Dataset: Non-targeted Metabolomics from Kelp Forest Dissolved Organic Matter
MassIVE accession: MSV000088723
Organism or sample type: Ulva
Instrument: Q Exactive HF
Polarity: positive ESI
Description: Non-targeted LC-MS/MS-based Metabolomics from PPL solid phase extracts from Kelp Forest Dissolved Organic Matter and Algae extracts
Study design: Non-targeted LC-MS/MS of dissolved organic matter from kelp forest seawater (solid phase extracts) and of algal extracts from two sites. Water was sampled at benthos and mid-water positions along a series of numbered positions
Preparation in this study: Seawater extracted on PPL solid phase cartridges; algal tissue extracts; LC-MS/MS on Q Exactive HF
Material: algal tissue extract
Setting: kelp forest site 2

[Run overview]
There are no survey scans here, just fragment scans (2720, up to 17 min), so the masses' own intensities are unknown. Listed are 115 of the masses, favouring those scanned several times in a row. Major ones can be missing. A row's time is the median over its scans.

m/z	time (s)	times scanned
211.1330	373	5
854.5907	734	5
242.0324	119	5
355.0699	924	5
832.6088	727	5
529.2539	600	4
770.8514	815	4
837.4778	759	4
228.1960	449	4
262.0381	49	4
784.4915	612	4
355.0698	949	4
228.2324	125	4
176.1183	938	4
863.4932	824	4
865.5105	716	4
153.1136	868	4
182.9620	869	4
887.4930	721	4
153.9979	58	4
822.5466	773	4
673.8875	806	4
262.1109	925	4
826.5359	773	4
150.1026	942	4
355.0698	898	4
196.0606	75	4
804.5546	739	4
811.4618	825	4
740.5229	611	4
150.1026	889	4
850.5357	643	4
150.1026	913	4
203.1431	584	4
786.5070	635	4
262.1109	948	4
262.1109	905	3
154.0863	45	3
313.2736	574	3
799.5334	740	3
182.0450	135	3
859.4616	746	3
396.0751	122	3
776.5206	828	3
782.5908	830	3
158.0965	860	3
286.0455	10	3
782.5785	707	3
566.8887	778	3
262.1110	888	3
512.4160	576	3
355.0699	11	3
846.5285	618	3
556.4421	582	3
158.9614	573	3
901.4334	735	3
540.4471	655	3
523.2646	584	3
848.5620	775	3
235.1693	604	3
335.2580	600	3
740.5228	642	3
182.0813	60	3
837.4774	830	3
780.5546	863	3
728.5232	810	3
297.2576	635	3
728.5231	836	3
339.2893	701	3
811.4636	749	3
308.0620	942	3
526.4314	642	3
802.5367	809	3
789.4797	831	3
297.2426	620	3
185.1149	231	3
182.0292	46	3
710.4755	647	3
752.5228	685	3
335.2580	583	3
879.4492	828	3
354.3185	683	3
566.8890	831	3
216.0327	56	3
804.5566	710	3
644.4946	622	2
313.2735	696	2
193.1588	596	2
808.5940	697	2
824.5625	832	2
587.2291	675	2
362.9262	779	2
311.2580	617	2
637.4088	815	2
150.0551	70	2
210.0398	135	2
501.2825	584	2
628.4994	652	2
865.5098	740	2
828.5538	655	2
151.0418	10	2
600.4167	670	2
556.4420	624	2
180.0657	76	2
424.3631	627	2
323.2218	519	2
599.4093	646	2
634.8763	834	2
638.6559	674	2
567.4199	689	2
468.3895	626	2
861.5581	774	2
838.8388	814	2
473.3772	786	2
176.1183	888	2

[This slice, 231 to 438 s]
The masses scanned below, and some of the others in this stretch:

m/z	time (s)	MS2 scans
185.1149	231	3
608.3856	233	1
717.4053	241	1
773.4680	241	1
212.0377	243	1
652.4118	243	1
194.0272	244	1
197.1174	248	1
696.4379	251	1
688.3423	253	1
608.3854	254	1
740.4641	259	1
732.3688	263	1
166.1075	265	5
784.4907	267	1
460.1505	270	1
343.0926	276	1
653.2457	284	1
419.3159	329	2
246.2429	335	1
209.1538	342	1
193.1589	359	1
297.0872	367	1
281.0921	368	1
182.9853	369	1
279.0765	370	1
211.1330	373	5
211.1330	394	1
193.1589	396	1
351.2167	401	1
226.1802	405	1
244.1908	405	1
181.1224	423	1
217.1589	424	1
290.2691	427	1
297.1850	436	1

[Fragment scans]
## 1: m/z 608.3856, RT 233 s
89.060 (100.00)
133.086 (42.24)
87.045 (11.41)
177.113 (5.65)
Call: HO-PEG13-OH, OCCOCCOCCOCCOCCOCCOCCOCCOCCOCCOCCOCCOCCO; C26H54O14, [M+NH4]+. No standard was run. Class: Organooxygen compounds.
Ranked candidates for C26H54O14 [M+NH4]+: HO-PEG13-OH, OCCOCCOCCOCCOCCOCCOCCOCCOCCOCCOCCOCCOCCO (0.97); something else (0.03)
Peaks: 177.113 = C8H17O4+ from *CCOCCOCCOCCO; 133.086 = C6H13O3+ from *CCOCCOCCO; 89.060 = C4H9O2+ from *CCOCCO; 87.045 = C4H7O2+

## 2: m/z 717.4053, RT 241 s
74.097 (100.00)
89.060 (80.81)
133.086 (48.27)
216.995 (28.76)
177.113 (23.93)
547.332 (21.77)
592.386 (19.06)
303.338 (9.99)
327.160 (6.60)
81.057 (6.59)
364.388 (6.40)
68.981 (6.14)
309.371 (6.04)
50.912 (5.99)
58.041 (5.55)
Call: Low-mass fragments fit 133.086 C6H13O3+, 89.060 C4H9O2+, 74.097 C4H12N+. Commonly read as 133.086 (polyethylene glycol unit), 89.060 (polyethylene glycol unit), though other structures fit.

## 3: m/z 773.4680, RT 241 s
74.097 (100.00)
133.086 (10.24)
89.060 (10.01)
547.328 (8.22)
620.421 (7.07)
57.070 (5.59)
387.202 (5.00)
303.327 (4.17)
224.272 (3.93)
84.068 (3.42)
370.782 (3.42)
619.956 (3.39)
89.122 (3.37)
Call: Low-mass fragments fit 133.086 C6H13O3+, 89.060 C4H9O2+, 74.097 C4H12N+, 57.070 C4H9+.

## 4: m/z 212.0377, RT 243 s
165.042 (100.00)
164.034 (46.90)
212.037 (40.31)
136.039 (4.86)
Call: Tentative composition C9H10NO3S+. Another ion of the same compound would help confirm this.
Peaks: 212.037 = precursor; 165.042 = C8H7NO3+•; 164.034 = C8H6NO3+ (CH4S lost); 136.039 = C7H6NO2+ (C2H4OS lost)

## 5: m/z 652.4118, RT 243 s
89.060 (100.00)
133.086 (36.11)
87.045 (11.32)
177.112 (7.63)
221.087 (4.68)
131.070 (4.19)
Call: C28H58O15, [M+NH4]+: HO-PEG14-OH or an isomer (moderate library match). OCCOCCOCCOCCOCCOCCOCCOCCOCCOCCOCCOCCOCCOCCO.
Peaks: 177.112 = C8H17O4+; 133.086 = C6H13O3+; 131.070 = C6H11O3+; 89.060 = C4H9O2+; 87.045 = C4H7O2+

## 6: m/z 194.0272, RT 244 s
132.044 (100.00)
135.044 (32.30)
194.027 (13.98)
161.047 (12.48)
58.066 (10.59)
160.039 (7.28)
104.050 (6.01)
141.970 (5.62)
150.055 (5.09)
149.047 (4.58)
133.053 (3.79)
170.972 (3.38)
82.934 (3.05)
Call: Tentative composition C9H8NO2S+.
Peaks: 194.027 = precursor; 161.047 = C9H7NO2+•; 160.039 = C9H6NO2+ (H2S lost); 150.055 = C8H8NO2+ (CS lost); 135.044 = C8H7O2+ (CHNS lost); 132.044 = C8H6NO+ (CH2OS lost); 104.050 = C7H6N+ (C2H2O2S lost)

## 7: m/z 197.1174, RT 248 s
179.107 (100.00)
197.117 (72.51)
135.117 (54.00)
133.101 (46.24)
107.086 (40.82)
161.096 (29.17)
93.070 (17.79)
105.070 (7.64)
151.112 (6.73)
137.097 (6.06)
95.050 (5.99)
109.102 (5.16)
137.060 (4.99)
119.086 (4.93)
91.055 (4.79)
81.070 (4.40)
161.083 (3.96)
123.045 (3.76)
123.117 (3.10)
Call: [M+H]+, C11H16O3, CC1(C)CC(O)CC2(C)OC(=O)C=C12, Loliolide [level 2]. (Organoheterocyclic compounds > Benzofurans).
Peaks: 197.117 = precursor; 179.107 = C11H15O2+ (H2O lost); 161.096 = C11H13O+ (2 H2O lost); 151.112 = C10H15O+ (CH2O2 lost); 137.097 = C9H13O+ (C2H4O2 lost); 137.060 = C8H9O2+ (C3H8O lost); 135.117 = C10H15+ (CH2O3 lost); 133.101 = C10H13+ (CH2O2 + H2O lost); 123.117 = C9H15+ (C2H2O3 lost); 123.045 = C7H7O2+ (C4H10O lost); 119.086 = C9H11+ (C2H6O3 lost); 109.102 = C8H13+ (C3H4O3 lost); 107.086 = C8H11+ (C3H6O3 lost); 105.070 = C8H9+ (C3H8O3 lost); 95.050 = C6H7O+; 93.070 = C7H9+; 91.055 = C7H7+; 81.070 = C6H9+

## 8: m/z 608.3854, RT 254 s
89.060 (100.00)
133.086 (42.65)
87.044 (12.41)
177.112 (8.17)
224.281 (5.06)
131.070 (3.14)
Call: HO-PEG13-OH, OCCOCCOCCOCCOCCOCCOCCOCCOCCOCCOCCOCCOCCO; C26H54O14, [M+NH4]+. No standard was run. Class: Organooxygen compounds.
Ranked candidates for C26H54O14 [M+NH4]+: HO-PEG13-OH, OCCOCCOCCOCCOCCOCCOCCOCCOCCOCCOCCOCCOCCO (0.97); something else (0.03)
Peaks: 177.112 = C8H17O4+ from *CCOCCOCCOCCO; 133.086 = C6H13O3+ from *CCOCCOCCO; 89.060 = C4H9O2+ from *CCOCCO; 87.044 = C4H7O2+

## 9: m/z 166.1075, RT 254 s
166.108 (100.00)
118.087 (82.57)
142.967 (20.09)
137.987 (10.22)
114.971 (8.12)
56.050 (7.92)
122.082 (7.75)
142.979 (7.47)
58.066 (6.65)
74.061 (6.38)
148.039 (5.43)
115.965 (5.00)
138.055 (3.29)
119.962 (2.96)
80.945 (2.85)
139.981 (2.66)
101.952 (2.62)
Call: Ion formula C6H16NO4+; adduct and structure open.
Ranked candidates for C6H15NO4 [M+H]+: 2-hydroxy-N,N-bis(2-hydroxyethyl)ethanamine oxide, [O-][N+](CCO)(CCO)CCO (0.45); something else (0.55)
Peaks: 166.108 = precursor; 122.082 = C4H12NO3+ (C2H4O lost); 118.087 = C5H12NO2+ (CH4O2 lost); 74.061 = C3H8NO+ (C3H8O3 lost); 58.066 = C3H8N+; 56.050 = C3H6N+

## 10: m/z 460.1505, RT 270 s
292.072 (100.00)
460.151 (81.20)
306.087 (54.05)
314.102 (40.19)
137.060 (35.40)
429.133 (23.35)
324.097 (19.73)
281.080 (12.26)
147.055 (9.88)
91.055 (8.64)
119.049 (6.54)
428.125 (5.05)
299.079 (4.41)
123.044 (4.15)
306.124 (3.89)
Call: Low-mass fragments fit 147.055 C8H7N2O+, 91.055 C7H7+.

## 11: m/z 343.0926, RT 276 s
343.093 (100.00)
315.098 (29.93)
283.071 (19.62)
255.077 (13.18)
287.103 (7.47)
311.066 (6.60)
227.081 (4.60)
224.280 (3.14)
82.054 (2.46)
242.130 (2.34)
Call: Tentative composition C17H15N2O6+.
Ranked candidates for C17H14N2O6 [M+H]+: COC(=O)c1cc(=O)c2cc3c(=O)cc(C(=O)OC)[nH]c3c(C)c2[nH]1 (0.05); COC(=O)c1ccc(OC)c2nc3c(C=O)c(O)cc(OC)c3nc12 (0.04); CC(=O)OCc1cc(O)c2oc(-c3ccc(O)c(NC=O)c3)nc2c1 (in silico) (0.03); something else (0.88)
Peaks: 343.093 = precursor; 315.098 = C16H15N2O5+ (CO lost); 287.103 = C15H15N2O4+ (C2O2 lost); 255.077 = C14H11N2O3+ (C3H4O3 lost); 227.081 = C13H11N2O2+

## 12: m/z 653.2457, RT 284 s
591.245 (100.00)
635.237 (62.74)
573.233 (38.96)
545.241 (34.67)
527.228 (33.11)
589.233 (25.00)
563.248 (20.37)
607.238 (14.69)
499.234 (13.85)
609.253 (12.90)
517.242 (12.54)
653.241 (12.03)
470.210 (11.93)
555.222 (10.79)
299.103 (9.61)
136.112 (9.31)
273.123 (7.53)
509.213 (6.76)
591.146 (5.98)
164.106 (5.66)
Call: Formula only (level 4): C31H31F3N8O5, [M+H]+.
Peaks: 653.241 = precursor; 635.237 = C31H30F3N8O4+ (H2O lost); 607.238 = C30H31F2N7O5+•; 591.245 = C30H30F3N8O2+ (CH2O3 lost); 589.233 = C29H30FN8O5+ (C2H2F2 lost); 545.241 = C29H28F3N8+; 527.228 = C28H30F3N4O3+; 136.112 = C9H14N+

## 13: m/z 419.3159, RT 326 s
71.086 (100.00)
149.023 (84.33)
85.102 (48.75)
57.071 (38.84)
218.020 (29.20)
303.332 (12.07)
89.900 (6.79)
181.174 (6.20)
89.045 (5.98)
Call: C26H43O4+; most likely C26H42O4 as [M+H]+. No structure assigned. Class: Benzene and substituted derivatives.
Peaks: 149.023 = C8H5O3+; 85.102 = C6H13+; 71.086 = C5H11+; 57.071 = C4H9+

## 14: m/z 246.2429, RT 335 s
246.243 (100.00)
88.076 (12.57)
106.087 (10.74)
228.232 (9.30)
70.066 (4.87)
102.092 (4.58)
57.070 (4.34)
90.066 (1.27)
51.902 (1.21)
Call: Ion formula C14H32NO2+; adduct and structure open.
Peaks: 246.243 = precursor; 57.070 = C4H9+

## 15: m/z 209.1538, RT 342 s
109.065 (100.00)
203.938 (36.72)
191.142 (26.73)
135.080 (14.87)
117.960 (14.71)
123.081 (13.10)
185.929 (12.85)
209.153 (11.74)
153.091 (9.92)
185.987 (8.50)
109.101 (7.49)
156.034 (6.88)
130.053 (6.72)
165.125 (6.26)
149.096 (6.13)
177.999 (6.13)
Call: Ion formula C13H21O2+; adduct and structure open. Another ion of the same compound would help confirm this.
Peaks: 209.153 = precursor; 153.091 = C9H13O2+ (C4H8 lost); 149.096 = C10H13O+ (C3H8O lost); 135.080 = C9H11O+ (C4H10O lost); 123.081 = C8H11O+ (C5H10O lost); 109.101 = C8H13+; 109.065 = C7H9O+

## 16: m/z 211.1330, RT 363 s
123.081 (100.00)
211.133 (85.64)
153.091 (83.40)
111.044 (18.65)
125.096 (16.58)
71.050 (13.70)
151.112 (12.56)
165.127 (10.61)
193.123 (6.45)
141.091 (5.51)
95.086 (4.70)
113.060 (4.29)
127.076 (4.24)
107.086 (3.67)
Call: Ion formula C12H19O3+; adduct and structure open.
Peaks: 211.133 = precursor; 193.123 = C12H17O2+ (H2O lost); 165.127 = C11H17O+ (CH2O2 lost); 153.091 = C9H13O2+ (C3H6O lost); 151.112 = C10H15O+ (C2H4O2 lost); 141.091 = C8H13O2+ (C4H6O lost); 127.076 = C7H11O2+ (C5H8O lost); 125.096 = C8H13O+ (C4H6O2 lost); 123.081 = C8H11O+ (C4H8O2 lost); 113.060 = C6H9O2+ (C6H10O lost); 111.044 = C6H7O2+; 95.086 = C7H11+; 71.050 = C4H7O+

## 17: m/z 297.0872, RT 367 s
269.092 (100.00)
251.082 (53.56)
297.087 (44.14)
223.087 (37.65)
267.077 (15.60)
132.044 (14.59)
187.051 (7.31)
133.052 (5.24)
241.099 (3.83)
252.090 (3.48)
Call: Tentative composition C16H13N2O4+.
Peaks: 297.087 = precursor; 269.092 = C15H13N2O3+ (CO lost); 267.077 = C15H11N2O3+ (CH2O lost); 251.082 = C15H11N2O2+ (CH2O2 lost); 223.087 = C14H11N2O+ (C2H2O3 lost); 187.051 = C10H7N2O2+; 132.044 = C8H6NO+

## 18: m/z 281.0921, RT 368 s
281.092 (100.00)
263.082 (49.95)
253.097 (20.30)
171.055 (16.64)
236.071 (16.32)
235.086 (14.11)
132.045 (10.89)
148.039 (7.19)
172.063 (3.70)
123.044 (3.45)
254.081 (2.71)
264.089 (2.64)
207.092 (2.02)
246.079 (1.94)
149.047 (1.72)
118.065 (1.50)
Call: C16H13N2O3+; most likely C16H12N2O3 as [M+H]+. No structure assigned.
Ranked candidates for C16H12N2O3 [M+H]+: Oc1ccc2[nH]cc(-c3c[nH]c4cc(O)c(O)cc34)c2c1 (in silico) (0.14); N=C1c2cc(O)ccc2OC1C1C(=O)Nc2ccccc21 (in silico) (0.04); something else (0.82)
Peaks: 281.092 = precursor; 263.082 = C16H11N2O2+ (H2O lost); 236.071 = C15H10NO2+ (CH3NO lost); 235.086 = C15H11N2O+ (CH2O2 lost); 207.092 = C14H11N2+ (C2H2O3 lost); 171.055 = C10H7N2O+; 148.039 = C8H6NO2+; 132.045 = C8H6NO+; 123.044 = C7H7O2+

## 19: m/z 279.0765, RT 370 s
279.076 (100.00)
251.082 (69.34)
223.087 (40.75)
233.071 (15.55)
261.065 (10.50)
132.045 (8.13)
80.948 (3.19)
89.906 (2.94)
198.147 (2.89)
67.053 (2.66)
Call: Ion formula C16H11N2O3+; adduct and structure open.
Ranked candidates for C16H10N2O3 [M+H]+: 2-(2,7-dihydroxy-1H-indol-3-yl)indol-3-one, O=C1C(c2c(O)[nH]c3c(O)cccc23)=Nc2ccccc21 (0.09); Dehydroxymethylflazine, O=C(O)c1cc2c([nH]c3ccccc32)c(-c2ccco2)n1 (0.04); something else (0.87)
Peaks: 279.076 = precursor; 251.082 = C15H11N2O2+ (CO lost); 233.071 = C15H9N2O+ (CH2O2 lost); 223.087 = C14H11N2O+ (C2O2 lost); 132.045 = C8H6NO+

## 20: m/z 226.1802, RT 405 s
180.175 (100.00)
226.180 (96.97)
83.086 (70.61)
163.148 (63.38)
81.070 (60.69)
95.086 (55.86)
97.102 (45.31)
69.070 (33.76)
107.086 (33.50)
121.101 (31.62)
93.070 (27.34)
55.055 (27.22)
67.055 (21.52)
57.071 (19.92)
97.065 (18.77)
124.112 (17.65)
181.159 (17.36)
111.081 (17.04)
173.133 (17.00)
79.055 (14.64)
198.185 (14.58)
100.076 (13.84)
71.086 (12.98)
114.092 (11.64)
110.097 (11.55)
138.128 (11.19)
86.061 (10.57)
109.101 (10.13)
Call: Ion formula C13H24NO2+; adduct and structure open.
Peaks: 226.180 = precursor; 198.185 = C12H24NO+ (CO lost); 181.159 = C12H21O+ (CH3NO lost); 180.175 = C12H22N+ (CH2O2 lost); 173.133 = C13H17+ (2 H2O + NH3 lost); 163.148 = C12H19+ (CH5NO2 lost); 138.128 = C9H16N+ (C4H8O2 lost); 124.112 = C8H14N+; 121.101 = C9H13+; 114.092 = C6H12NO+; 111.081 = C7H11O+; 110.097 = C7H12N+; 109.101 = C8H13+; 107.086 = C8H11+; 100.076 = C5H10NO+; 97.102 = C7H13+; 97.065 = C6H9O+; 95.086 = C7H11+; 93.070 = C7H9+; 86.061 = C4H8NO+; 83.086 = C6H11+; 81.070 = C6H9+; 79.055 = C6H7+; 71.086 = C5H11+; 69.070 = C5H9+; 67.055 = C5H7+; 57.071 = C4H9+; 55.055 = C4H7+

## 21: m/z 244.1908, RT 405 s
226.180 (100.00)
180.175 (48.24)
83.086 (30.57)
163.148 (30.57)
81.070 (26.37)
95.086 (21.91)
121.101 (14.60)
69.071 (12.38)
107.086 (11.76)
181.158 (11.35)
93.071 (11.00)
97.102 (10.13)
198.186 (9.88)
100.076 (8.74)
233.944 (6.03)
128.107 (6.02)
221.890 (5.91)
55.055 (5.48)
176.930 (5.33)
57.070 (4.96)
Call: C13H26NO3+; most likely C13H25NO3 as [M+H]+. No structure assigned. Class: Fatty Acyls.
Ranked candidates for C13H25NO3 [M+H]+: 13-amino-13-oxotridecanoic acid, NC(=O)CCCCCCCCCCCC(=O)O (in silico) (0.21); something else (0.79)
Peaks: 198.186 = C12H24NO+ (CH2O2 lost); 180.175 = C12H22N+ (CH2O2 + H2O lost); 128.107 = C7H14NO+; 121.101 = C9H13+; 107.086 = C8H11+; 100.076 = C5H10NO+; 97.102 = C7H13+; 95.086 = C7H11+; 93.071 = C7H9+; 83.086 = C6H11+; 81.070 = C6H9+; 69.071 = C5H9+; 57.070 = C4H9+; 55.055 = C4H7+

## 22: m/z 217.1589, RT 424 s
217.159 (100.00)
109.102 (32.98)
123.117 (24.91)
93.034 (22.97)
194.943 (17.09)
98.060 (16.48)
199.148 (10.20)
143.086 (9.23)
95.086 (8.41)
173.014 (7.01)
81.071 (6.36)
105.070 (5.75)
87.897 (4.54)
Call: Ion formula C15H21O+; adduct and structure open.
Peaks: 217.159 = precursor; 143.086 = C11H11+ (C4H10O lost); 123.117 = C9H15+ (C6H6O lost); 109.102 = C8H13+; 105.070 = C8H9+; 95.086 = C7H11+; 93.034 = C6H5O+; 81.071 = C6H9+

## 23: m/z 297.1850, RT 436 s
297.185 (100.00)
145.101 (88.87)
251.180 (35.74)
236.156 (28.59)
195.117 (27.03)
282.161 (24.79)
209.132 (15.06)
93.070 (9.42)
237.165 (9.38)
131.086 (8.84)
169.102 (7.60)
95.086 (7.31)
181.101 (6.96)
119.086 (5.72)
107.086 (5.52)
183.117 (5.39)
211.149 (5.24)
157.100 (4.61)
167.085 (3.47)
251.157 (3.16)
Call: Ion formula C20H25O2+; adduct and structure open. Class: Prenol lipids.
Peaks: 297.185 = precursor; 282.161 = C19H22O2+•; 251.180 = C19H23+ (CH2O2 lost); 237.165 = C18H21+ (C2H4O2 lost); 236.156 = C18H20+•; 211.149 = C16H19+ (C4H6O2 lost); 209.132 = C16H17+ (C4H8O2 lost); 195.117 = C15H15+; 183.117 = C14H15+; 181.101 = C14H13+; 169.102 = C13H13+; 145.101 = C11H13+; 131.086 = C10H11+; 119.086 = C9H11+; 107.086 = C8H11+; 95.086 = C7H11+; 93.070 = C7H9+

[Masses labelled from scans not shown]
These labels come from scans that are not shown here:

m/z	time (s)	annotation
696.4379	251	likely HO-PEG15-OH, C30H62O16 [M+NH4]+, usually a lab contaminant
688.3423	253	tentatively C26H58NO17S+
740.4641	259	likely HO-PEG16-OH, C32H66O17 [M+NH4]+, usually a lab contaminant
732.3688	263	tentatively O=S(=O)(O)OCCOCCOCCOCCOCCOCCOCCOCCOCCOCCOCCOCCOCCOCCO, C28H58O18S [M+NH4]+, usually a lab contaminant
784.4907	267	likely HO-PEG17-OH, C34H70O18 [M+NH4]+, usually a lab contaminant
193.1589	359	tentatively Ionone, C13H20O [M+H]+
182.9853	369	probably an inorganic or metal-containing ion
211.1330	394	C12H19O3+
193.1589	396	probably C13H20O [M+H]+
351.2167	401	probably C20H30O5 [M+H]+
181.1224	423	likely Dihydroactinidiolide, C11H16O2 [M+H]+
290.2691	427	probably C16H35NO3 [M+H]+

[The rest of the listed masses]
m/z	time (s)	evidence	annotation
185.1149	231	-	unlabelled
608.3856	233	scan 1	HO-PEG13-OH, C26H54O14 [M+NH4]+, usually a lab contaminant
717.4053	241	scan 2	unlabelled
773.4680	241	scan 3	unlabelled
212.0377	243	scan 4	tentatively C9H10NO3S+
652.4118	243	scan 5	tentatively HO-PEG14-OH or an isomer, C28H58O15 [M+NH4]+, usually a lab contaminant
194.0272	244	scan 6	tentatively C9H8NO2S+
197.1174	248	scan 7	putatively Loliolide, C11H16O3 [M+H]+
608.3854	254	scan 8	HO-PEG13-OH, C26H54O14 [M+NH4]+, usually a lab contaminant
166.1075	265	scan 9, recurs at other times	C6H16NO4+ (perhaps background, or a peak's tail)
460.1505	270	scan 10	unlabelled
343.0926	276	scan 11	tentatively C17H15N2O6+
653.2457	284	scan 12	probably C31H31F3N8O5 [M+H]+
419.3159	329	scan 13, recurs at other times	probably C26H42O4 [M+H]+ (perhaps background, or a peak's tail)
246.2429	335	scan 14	C14H32NO2+
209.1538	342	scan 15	probably C13H21O2+
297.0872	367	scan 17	tentatively C16H13N2O4+
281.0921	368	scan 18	probably C16H12N2O3 [M+H]+
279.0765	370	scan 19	C16H11N2O3+
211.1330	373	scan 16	C12H19O3+
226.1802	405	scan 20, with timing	probably [M+H-H2O]+ of the molecule that gives 244.1908 (C13H25NO3)
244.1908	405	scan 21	probably C13H25NO3 [M+H]+
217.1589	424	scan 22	C15H21O+
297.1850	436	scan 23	C20H25O2+

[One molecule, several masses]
- At 405 s, 2 masses probably come from one molecule, C13H25NO3: 244.1908 [M+H]+ and 226.1802 [M+H-H2O]+.